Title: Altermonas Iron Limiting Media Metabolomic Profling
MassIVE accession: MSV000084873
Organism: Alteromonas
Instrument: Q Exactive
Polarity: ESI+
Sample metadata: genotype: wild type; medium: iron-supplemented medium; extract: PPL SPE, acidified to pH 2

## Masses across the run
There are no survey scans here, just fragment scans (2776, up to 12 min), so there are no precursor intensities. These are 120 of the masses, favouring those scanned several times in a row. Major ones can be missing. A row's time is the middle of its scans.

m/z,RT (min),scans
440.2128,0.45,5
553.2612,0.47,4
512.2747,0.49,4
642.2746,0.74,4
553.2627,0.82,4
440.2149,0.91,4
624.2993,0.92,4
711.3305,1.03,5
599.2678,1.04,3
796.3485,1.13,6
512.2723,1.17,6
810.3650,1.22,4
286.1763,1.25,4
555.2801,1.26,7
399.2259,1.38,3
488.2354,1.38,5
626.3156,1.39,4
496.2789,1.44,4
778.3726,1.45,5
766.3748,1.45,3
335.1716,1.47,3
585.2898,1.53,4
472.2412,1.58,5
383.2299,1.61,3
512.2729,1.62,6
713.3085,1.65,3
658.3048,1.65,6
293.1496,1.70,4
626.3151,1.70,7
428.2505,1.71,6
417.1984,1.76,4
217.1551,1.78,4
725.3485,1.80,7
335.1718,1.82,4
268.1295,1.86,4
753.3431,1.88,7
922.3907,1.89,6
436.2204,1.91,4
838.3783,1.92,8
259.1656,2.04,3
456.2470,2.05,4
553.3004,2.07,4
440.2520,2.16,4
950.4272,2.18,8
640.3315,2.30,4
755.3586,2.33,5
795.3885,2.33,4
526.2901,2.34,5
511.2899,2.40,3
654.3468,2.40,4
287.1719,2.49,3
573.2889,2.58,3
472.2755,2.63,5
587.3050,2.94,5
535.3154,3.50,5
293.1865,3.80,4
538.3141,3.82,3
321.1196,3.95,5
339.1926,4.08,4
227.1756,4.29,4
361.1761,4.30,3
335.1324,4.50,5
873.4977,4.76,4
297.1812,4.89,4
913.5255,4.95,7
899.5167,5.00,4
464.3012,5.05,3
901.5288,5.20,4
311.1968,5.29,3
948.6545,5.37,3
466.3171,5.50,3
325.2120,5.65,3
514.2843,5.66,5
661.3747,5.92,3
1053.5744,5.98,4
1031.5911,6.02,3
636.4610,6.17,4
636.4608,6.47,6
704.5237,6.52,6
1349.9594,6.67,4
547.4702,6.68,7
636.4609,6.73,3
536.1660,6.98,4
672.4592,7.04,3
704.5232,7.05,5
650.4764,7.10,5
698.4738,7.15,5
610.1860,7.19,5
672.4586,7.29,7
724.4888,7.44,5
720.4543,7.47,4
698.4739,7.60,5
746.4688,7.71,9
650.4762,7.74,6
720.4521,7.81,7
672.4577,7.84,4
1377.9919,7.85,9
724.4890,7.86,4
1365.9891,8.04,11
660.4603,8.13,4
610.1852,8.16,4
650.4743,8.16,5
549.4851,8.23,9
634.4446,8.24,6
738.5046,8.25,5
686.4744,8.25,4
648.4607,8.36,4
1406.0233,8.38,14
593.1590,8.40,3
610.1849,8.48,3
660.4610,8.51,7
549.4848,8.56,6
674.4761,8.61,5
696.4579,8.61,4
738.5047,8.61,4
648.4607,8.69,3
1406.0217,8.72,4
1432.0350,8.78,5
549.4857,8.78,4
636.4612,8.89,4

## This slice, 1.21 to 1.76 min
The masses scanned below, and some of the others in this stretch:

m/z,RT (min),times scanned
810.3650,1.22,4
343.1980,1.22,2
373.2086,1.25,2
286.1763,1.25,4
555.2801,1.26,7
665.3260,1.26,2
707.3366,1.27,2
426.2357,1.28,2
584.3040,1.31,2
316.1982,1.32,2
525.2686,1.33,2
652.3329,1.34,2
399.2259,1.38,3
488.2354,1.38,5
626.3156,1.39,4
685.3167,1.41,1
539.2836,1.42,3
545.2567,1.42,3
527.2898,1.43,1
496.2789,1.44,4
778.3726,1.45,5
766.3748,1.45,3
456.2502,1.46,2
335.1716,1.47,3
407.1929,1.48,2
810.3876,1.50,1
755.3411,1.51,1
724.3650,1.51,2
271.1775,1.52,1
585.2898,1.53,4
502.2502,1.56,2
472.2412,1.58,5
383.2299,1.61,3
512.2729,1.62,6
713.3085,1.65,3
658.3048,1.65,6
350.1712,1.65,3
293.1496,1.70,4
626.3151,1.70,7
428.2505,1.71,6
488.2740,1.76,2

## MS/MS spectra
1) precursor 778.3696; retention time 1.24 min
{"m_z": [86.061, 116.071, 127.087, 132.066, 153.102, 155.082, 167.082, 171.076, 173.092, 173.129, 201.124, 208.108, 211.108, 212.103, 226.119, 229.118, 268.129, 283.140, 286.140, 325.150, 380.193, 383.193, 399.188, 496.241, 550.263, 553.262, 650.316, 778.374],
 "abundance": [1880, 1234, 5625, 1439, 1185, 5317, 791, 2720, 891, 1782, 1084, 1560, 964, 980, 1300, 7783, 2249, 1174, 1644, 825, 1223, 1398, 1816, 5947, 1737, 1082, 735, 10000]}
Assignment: C34H52N9O12+; most likely C34H51N9O12 as [M+H]+. No structure assigned.
Peak formulas, by exact mass: 86.061 = C4H8NO+; 116.071 = C5H10NO2+; 127.087 = C6H11N2O+; 132.066 = C5H10NO3+; 153.102 = C8H13N2O+; 155.082 = C7H11N2O2+; 167.082 = C8H11N2O2+; 171.076 = C7H11N2O3+; 173.092 = C7H13N2O3+; 173.129 = C8H17N2O2+; 201.124 = C9H17N2O3+; 208.108 = C10H14N3O2+; 211.108 = C10H15N2O3+; 212.103 = C9H14N3O3+; 226.119 = C10H16N3O3+; 229.118 = C10H17N2O4+; 268.129 = C12H18N3O4+; 553.262 = C24H37N6O9+; 778.374 = C34H52N9O12+ precursor

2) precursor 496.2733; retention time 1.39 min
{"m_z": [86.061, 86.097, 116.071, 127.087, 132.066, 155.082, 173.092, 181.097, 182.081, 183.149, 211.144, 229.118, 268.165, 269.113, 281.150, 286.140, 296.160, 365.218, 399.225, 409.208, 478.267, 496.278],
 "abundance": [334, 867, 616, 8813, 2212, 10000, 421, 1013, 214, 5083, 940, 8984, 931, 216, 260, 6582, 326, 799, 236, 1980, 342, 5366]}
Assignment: Small ions: 155.082 C7H11N2O2+, 132.066 C5H10NO3+, 127.087 C6H11N2O+, 116.071 C5H10NO2+, 86.097 C5H12N+.

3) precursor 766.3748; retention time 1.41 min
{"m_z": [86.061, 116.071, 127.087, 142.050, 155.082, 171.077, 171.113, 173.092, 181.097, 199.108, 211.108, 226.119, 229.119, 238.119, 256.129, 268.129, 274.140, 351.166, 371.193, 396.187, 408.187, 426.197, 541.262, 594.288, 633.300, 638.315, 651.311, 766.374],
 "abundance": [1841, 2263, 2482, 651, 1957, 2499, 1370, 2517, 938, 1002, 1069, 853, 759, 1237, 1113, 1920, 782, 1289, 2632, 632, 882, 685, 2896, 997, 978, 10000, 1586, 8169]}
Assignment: Tentative composition C33H52N9O12+.
Peak formulas, by exact mass: 86.061 = C4H8NO+; 116.071 = C5H10NO2+; 127.087 = C6H11N2O+; 142.050 = C6H8NO3+; 155.082 = C7H11N2O2+; 171.077 = C7H11N2O3+; 171.113 = C8H15N2O2+; 173.092 = C7H13N2O3+; 181.097 = C9H13N2O2+; 199.108 = C9H15N2O3+; 211.108 = C10H15N2O3+; 226.119 = C10H16N3O3+; 229.119 = C10H17N2O4+; 238.119 = C11H16N3O3+; 256.129 = C11H18N3O4+; 268.129 = C12H18N3O4+; 274.140 = C11H20N3O5+; 426.197 = C17H32NO11+; 541.262 = C23H37N6O9+; 633.300 = C28H41N8O9+; 766.374 = C33H52N9O12+ precursor

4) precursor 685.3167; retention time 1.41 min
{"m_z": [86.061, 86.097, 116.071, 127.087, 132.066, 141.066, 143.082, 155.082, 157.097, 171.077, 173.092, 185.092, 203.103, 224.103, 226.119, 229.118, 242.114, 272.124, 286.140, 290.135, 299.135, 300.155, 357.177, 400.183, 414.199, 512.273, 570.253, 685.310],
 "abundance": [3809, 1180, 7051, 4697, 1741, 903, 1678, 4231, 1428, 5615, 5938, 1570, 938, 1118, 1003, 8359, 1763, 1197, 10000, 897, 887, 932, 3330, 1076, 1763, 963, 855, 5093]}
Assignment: Small ions: 173.092 C7H13N2O3+, 171.077 C7H11N2O3+, 157.097 C7H13N2O2+, 155.082 C7H11N2O2+, 143.082 C6H11N2O2+, 141.066 C6H9N2O2+, 132.066 C5H10NO3+, 127.087 C6H11N2O+, 116.071 C5H10NO2+, 86.097 C5H12N+, 86.061 C4H8NO+.

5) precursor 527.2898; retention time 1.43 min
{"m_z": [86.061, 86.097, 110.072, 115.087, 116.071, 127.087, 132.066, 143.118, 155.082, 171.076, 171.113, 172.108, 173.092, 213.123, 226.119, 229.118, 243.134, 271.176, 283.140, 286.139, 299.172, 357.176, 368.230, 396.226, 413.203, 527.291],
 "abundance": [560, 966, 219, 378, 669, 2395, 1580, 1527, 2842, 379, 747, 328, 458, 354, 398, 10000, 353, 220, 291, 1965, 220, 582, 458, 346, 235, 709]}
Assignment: Small ions: 155.082 C7H11N2O2+, 143.118 C7H15N2O+, 132.066 C5H10NO3+, 127.087 C6H11N2O+, 116.071 C5H10NO2+, 86.097 C5H12N+, 86.061 C4H8NO+. Tentative formulas, best first: C25H43N4O6S+ 0.22.

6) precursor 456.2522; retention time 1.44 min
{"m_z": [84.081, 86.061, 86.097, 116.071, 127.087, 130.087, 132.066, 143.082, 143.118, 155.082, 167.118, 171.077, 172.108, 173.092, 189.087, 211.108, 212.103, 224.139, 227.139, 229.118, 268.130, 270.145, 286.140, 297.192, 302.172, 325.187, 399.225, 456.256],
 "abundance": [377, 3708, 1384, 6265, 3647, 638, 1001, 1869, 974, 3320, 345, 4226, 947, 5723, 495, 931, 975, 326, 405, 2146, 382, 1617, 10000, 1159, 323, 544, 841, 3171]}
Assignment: Small ions: 173.092 C7H13N2O3+, 172.108 C7H14N3O2+, 171.077 C7H11N2O3+, 155.082 C7H11N2O2+, 143.118 C7H15N2O+, 143.082 C6H11N2O2+, 132.066 C5H10NO3+, 130.087 C6H12NO2+, 127.087 C6H11N2O+, 116.071 C5H10NO2+, 86.097 C5H12N+, 86.061 C4H8NO+. Tentative formulas, best first: C22H38N3O5S+ 0.34.

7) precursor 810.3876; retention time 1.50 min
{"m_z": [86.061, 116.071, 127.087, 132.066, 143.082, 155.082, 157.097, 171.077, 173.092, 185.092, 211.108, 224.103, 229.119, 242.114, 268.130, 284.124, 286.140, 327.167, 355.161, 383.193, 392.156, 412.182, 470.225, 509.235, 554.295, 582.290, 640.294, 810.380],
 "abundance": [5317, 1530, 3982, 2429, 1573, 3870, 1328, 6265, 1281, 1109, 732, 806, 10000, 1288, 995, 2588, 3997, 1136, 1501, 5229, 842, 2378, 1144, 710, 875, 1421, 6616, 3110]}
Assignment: Small ions: 173.092 C7H13N2O3+, 171.077 C7H11N2O3+, 157.097 C7H13N2O2+, 155.082 C7H11N2O2+, 143.082 C6H11N2O2+, 132.066 C5H10NO3+, 127.087 C6H11N2O+, 116.071 C5H10NO2+, 86.061 C4H8NO+.

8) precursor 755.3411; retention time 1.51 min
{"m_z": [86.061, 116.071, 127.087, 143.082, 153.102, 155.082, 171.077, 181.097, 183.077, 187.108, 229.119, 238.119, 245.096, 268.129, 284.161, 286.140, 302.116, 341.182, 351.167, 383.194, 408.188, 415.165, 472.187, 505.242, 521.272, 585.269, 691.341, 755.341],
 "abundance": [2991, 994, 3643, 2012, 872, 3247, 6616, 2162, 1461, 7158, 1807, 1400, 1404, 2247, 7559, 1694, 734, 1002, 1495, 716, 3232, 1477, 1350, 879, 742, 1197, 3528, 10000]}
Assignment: Small ions: 171.077 C7H11N2O3+, 155.082 C7H11N2O2+, 153.102 C8H13N2O+, 143.082 C6H11N2O2+, 127.087 C6H11N2O+, 116.071 C5H10NO2+, 86.061 C4H8NO+.

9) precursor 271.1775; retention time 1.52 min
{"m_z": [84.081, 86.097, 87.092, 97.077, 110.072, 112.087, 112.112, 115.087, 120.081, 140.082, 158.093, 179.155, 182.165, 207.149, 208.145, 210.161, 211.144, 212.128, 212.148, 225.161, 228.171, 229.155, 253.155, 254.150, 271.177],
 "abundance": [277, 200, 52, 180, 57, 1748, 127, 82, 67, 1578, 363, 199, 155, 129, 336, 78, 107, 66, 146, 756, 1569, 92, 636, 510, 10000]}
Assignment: C12H23N4O3+; most likely C12H22N4O3 as [M+H]+. No structure assigned.
Peak formulas, by exact mass: 84.081 = C5H10N+; 86.097 = C5H12N+; 97.077 = C5H9N2+; 112.087 = C5H10N3+; 112.112 = C7H14N+; 115.087 = C5H11N2O+; 140.082 = C6H10N3O+; 158.093 = C6H12N3O2+; 179.155 = C11H19N2+; 182.165 = C10H20N3+; 208.145 = C11H18N3O+; 210.161 = C11H20N3O+; 211.144 = C11H19N2O2+; 228.171 = C11H22N3O2+; 229.155 = C11H21N2O3+; 254.150 = C12H20N3O3+; 271.177 = C12H23N4O3+ precursor

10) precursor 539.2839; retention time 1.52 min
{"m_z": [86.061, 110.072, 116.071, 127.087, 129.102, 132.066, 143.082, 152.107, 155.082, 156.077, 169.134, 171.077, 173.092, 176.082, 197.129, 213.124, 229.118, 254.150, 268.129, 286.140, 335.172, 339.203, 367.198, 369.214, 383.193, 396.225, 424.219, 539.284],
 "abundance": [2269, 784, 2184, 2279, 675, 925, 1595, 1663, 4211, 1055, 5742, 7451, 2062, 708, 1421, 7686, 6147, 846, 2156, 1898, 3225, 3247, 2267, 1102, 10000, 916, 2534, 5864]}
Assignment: C24H39N6O8+; most likely C24H38N6O8 as [M+H]+. No structure assigned. This scan alone may not settle the call.
Possible structures for C24H38N6O8 [M+H]+ (probability): 0.15 CC(C)C(N)C(=O)NCC(=O)N1CCCC1C(=O)N1CC(O)CC1C(=O)NCC(=O)N1CCCC1C(=O)O (in silico); 0.85 other
Peak formulas, by exact mass: 86.061 = C4H8NO+; 110.072 = C5H8N3+; 116.071 = C5H10NO2+; 127.087 = C6H11N2O+; 129.102 = C6H13N2O+; 132.066 = C5H10NO3+; 143.082 = C6H11N2O2+; 152.107 = C9H14NO+; 155.082 = C7H11N2O2+; 156.077 = C6H10N3O2+; 169.134 = C9H17N2O+; 171.077 = C7H11N2O3+; 173.092 = C7H13N2O3+; 176.082 = C9H10N3O+; 197.129 = C10H17N2O2+; 213.124 = C10H17N2O3+; 229.118 = C10H17N2O4+; 254.150 = C12H20N3O3+; 268.129 = C12H18N3O4+; 286.140 = C12H20N3O5+; 367.198 = C17H27N4O5+; 369.214 = C17H29N4O5+; 383.193 = C17H27N4O6+; 396.225 = C18H30N5O5+; 424.219 = C19H30N5O6+; 539.284 = C24H39N6O8+ precursor

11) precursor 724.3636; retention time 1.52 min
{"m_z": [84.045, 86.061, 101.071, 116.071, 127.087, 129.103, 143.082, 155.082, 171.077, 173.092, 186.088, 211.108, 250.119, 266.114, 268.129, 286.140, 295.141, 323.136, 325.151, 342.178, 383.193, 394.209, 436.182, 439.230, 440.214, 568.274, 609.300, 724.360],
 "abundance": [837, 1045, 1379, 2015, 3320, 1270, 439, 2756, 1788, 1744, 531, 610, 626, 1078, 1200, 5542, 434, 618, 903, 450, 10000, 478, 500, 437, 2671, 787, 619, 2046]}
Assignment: Tentative composition C31H50N9O11+.
Peak formulas, by exact mass: 84.045 = C4H6NO+; 86.061 = C4H8NO+; 101.071 = C4H9N2O+; 116.071 = C5H10NO2+; 127.087 = C6H11N2O+; 129.103 = C6H13N2O+; 143.082 = C6H11N2O2+; 155.082 = C7H11N2O2+; 171.077 = C7H11N2O3+; 173.092 = C7H13N2O3+; 186.088 = C7H12N3O3+; 211.108 = C10H15N2O3+; 250.119 = C12H16N3O3+; 266.114 = C12H16N3O4+; 268.129 = C12H18N3O4+; 286.140 = C12H20N3O5+; 609.300 = C26H41N8O9+; 724.360 = C31H50N9O11+ precursor

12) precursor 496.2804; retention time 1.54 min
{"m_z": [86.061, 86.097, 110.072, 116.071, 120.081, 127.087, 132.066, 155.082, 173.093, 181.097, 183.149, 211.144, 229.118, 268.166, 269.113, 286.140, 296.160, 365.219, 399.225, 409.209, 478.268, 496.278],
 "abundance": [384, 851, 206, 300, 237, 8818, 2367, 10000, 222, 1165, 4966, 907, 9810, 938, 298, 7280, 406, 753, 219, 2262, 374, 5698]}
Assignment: Tentative formulas, best first: C28H38N3O5+ 0.55. The first would be C28H37N3O5 as [M+H]+. If C28H38N3O5+: assigned product ions: 296.160 C14H22N3O4+, 286.140 C12H20N3O5+, 268.166 C13H22N3O3+, 229.118 C10H17N2O4+, 211.144 C11H19N2O2+, 183.149 C10H19N2O+, 181.097 C9H13N2O2+, 155.082 C7H11N2O2+, 132.066 C5H10NO3+, 127.087 C6H11N2O+, 86.097 C5H12N+.

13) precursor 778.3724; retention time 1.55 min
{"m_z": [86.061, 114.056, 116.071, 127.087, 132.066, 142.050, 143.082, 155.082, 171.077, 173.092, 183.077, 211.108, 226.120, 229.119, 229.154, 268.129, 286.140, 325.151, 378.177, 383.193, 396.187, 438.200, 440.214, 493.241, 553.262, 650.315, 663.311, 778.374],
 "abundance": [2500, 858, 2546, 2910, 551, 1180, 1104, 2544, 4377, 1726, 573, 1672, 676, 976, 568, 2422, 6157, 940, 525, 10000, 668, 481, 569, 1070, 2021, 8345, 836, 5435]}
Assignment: C34H52N9O12+; most likely C34H51N9O12 as [M+H]+. No structure assigned.
Peak formulas, by exact mass: 86.061 = C4H8NO+; 114.056 = C5H8NO2+; 116.071 = C5H10NO2+; 127.087 = C6H11N2O+; 132.066 = C5H10NO3+; 142.050 = C6H8NO3+; 143.082 = C6H11N2O2+; 155.082 = C7H11N2O2+; 171.077 = C7H11N2O3+; 173.092 = C7H13N2O3+; 183.077 = C8H11N2O3+; 211.108 = C10H15N2O3+; 226.120 = C10H16N3O3+; 229.154 = C11H21N2O3+; 268.129 = C12H18N3O4+; 286.140 = C12H20N3O5+; 553.262 = C24H37N6O9+; 650.315 = C29H44N7O10+; 778.374 = C34H52N9O12+ precursor

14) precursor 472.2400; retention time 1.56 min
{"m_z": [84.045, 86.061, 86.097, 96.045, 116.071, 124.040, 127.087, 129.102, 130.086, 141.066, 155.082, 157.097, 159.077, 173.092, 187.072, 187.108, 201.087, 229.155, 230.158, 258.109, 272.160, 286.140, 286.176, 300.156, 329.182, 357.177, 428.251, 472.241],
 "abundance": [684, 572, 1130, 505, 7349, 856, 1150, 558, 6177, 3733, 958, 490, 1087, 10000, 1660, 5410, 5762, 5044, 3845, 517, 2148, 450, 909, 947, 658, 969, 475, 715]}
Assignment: C20H34N5O8+; most likely C20H33N5O8 as [M+H]+. No structure assigned. This scan alone may not settle the call.
Peak formulas, by exact mass: 84.045 = C4H6NO+; 86.061 = C4H8NO+; 86.097 = C5H12N+; 96.045 = C5H6NO+; 116.071 = C5H10NO2+; 124.040 = C6H6NO2+; 127.087 = C6H11N2O+; 129.102 = C6H13N2O+; 130.086 = C6H12NO2+; 141.066 = C6H9N2O2+; 155.082 = C7H11N2O2+; 157.097 = C7H13N2O2+; 159.077 = C6H11N2O3+; 173.092 = C7H13N2O3+; 187.072 = C7H11N2O4+; 187.108 = C8H15N2O3+; 201.087 = C8H13N2O4+; 229.155 = C11H21N2O3+; 258.109 = C10H16N3O5+; 272.160 = C12H22N3O4+; 286.140 = C12H20N3O5+; 286.176 = C13H24N3O4+; 300.156 = C13H22N3O5+; 329.182 = C14H25N4O5+; 357.177 = C15H25N4O6+; 428.251 = C19H34N5O6+; 472.241 = C20H34N5O8+ precursor

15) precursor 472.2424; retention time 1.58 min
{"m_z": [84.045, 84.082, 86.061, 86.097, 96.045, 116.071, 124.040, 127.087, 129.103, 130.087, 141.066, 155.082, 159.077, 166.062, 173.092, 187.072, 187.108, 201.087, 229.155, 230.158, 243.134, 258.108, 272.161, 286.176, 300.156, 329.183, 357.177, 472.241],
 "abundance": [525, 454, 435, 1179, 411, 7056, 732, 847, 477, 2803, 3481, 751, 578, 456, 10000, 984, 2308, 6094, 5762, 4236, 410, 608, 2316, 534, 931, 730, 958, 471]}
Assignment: C20H34N5O8+; most likely C20H33N5O8 as [M+H]+. No structure assigned. This scan alone may not settle the call.
Peak formulas, by exact mass: 84.045 = C4H6NO+; 84.082 = C5H10N+; 86.061 = C4H8NO+; 86.097 = C5H12N+; 96.045 = C5H6NO+; 116.071 = C5H10NO2+; 124.040 = C6H6NO2+; 127.087 = C6H11N2O+; 129.103 = C6H13N2O+; 130.087 = C6H12NO2+; 141.066 = C6H9N2O2+; 155.082 = C7H11N2O2+; 159.077 = C6H11N2O3+; 166.062 = C7H8N3O2+; 173.092 = C7H13N2O3+; 187.072 = C7H11N2O4+; 187.108 = C8H15N2O3+; 201.087 = C8H13N2O4+; 229.155 = C11H21N2O3+; 243.134 = C11H19N2O4+; 258.108 = C10H16N3O5+; 272.161 = C12H22N3O4+; 286.176 = C13H24N3O4+; 300.156 = C13H22N3O5+; 329.183 = C14H25N4O5+; 357.177 = C15H25N4O6+; 472.241 = C20H34N5O8+ precursor

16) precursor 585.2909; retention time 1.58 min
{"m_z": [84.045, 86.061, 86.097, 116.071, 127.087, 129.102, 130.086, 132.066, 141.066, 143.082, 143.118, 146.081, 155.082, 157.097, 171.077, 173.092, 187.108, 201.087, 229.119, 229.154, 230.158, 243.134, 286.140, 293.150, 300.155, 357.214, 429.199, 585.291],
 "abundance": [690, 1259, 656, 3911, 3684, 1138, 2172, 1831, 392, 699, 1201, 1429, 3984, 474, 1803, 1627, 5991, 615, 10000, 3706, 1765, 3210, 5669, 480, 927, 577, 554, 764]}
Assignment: Tentative composition C25H41N6O10+. This scan alone may not settle the call.
Peak formulas, by exact mass: 84.045 = C4H6NO+; 86.061 = C4H8NO+; 86.097 = C5H12N+; 116.071 = C5H10NO2+; 127.087 = C6H11N2O+; 129.102 = C6H13N2O+; 130.086 = C6H12NO2+; 132.066 = C5H10NO3+; 143.082 = C6H11N2O2+; 143.118 = C7H15N2O+; 146.081 = C6H12NO3+; 155.082 = C7H11N2O2+; 157.097 = C7H13N2O2+; 171.077 = C7H11N2O3+; 173.092 = C7H13N2O3+; 187.108 = C8H15N2O3+; 201.087 = C8H13N2O4+; 229.119 = C10H17N2O4+; 243.134 = C11H19N2O4+; 286.140 = C12H20N3O5+; 293.150 = C15H21N2O4+; 300.155 = C13H22N3O5+; 429.199 = C18H29N4O8+; 585.291 = C25H41N6O10+ precursor

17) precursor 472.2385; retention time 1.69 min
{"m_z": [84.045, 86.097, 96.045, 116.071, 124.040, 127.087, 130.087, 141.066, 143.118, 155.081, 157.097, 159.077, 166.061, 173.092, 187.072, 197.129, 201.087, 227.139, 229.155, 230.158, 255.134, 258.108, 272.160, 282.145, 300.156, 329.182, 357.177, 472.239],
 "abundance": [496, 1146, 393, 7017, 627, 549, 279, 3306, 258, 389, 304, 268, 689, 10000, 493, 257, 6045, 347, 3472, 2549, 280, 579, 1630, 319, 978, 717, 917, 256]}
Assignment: Tentative composition C20H34N5O8+. This scan alone may not settle the call.
Peak formulas, by exact mass: 84.045 = C4H6NO+; 86.097 = C5H12N+; 116.071 = C5H10NO2+; 124.040 = C6H6NO2+; 127.087 = C6H11N2O+; 141.066 = C6H9N2O2+; 166.061 = C7H8N3O2+; 173.092 = C7H13N2O3+; 187.072 = C7H11N2O4+; 201.087 = C8H13N2O4+; 229.155 = C11H21N2O3+; 258.108 = C10H16N3O5+; 272.160 = C12H22N3O4+; 300.156 = C13H22N3O5+; 329.182 = C14H25N4O5+; 357.177 = C15H25N4O6+; 472.239 = C20H34N5O8+ precursor

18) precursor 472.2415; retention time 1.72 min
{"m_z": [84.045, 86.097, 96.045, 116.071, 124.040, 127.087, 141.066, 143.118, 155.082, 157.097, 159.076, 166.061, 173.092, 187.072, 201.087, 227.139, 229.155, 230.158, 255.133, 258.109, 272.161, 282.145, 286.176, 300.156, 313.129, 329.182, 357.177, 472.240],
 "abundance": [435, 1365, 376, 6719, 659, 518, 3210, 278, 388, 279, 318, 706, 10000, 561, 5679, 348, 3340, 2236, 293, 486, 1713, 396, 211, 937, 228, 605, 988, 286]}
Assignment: Tentative composition C20H34N5O8+. This scan alone may not settle the call.
Peak formulas, by exact mass: 84.045 = C4H6NO+; 86.097 = C5H12N+; 116.071 = C5H10NO2+; 124.040 = C6H6NO2+; 127.087 = C6H11N2O+; 141.066 = C6H9N2O2+; 166.061 = C7H8N3O2+; 173.092 = C7H13N2O3+; 187.072 = C7H11N2O4+; 201.087 = C8H13N2O4+; 229.155 = C11H21N2O3+; 258.109 = C10H16N3O5+; 272.161 = C12H22N3O4+; 300.156 = C13H22N3O5+; 329.182 = C14H25N4O5+; 357.177 = C15H25N4O6+; 472.240 = C20H34N5O8+ precursor

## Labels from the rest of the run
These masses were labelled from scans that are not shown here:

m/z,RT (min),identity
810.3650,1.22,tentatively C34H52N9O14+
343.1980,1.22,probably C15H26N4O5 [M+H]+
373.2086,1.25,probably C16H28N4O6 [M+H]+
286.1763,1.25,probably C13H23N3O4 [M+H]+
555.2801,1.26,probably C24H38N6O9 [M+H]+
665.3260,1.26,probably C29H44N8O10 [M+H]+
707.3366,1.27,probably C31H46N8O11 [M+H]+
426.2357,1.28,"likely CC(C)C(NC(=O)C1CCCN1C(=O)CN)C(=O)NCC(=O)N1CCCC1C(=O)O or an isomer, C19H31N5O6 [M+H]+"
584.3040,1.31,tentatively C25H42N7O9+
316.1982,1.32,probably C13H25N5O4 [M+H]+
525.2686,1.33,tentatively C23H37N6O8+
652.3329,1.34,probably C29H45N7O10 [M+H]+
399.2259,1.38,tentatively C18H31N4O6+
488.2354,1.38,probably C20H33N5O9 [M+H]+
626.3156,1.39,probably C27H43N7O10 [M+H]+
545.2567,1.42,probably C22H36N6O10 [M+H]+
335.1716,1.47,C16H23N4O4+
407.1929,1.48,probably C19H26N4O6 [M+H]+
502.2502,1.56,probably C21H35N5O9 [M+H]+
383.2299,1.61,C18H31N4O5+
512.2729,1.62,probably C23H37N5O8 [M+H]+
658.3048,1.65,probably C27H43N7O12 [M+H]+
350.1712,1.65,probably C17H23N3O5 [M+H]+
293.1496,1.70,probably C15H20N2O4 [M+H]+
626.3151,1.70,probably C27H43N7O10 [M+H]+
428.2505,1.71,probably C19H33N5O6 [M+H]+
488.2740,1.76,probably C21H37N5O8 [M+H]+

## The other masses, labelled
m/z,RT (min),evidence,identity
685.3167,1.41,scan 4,no label
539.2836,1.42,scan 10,probably C24H38N6O8 [M+H]+
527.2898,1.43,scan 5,no label
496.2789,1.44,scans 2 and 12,no label
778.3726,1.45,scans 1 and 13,probably C34H51N9O12 [M+H]+
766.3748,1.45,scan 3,tentatively C33H52N9O12+
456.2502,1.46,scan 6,no label
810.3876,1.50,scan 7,no label
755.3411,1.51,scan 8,no label
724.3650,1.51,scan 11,tentatively C31H50N9O11+
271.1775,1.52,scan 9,probably C12H22N4O3 [M+H]+
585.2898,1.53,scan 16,tentatively C25H41N6O10+
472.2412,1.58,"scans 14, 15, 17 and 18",probably C20H33N5O8 [M+H]+
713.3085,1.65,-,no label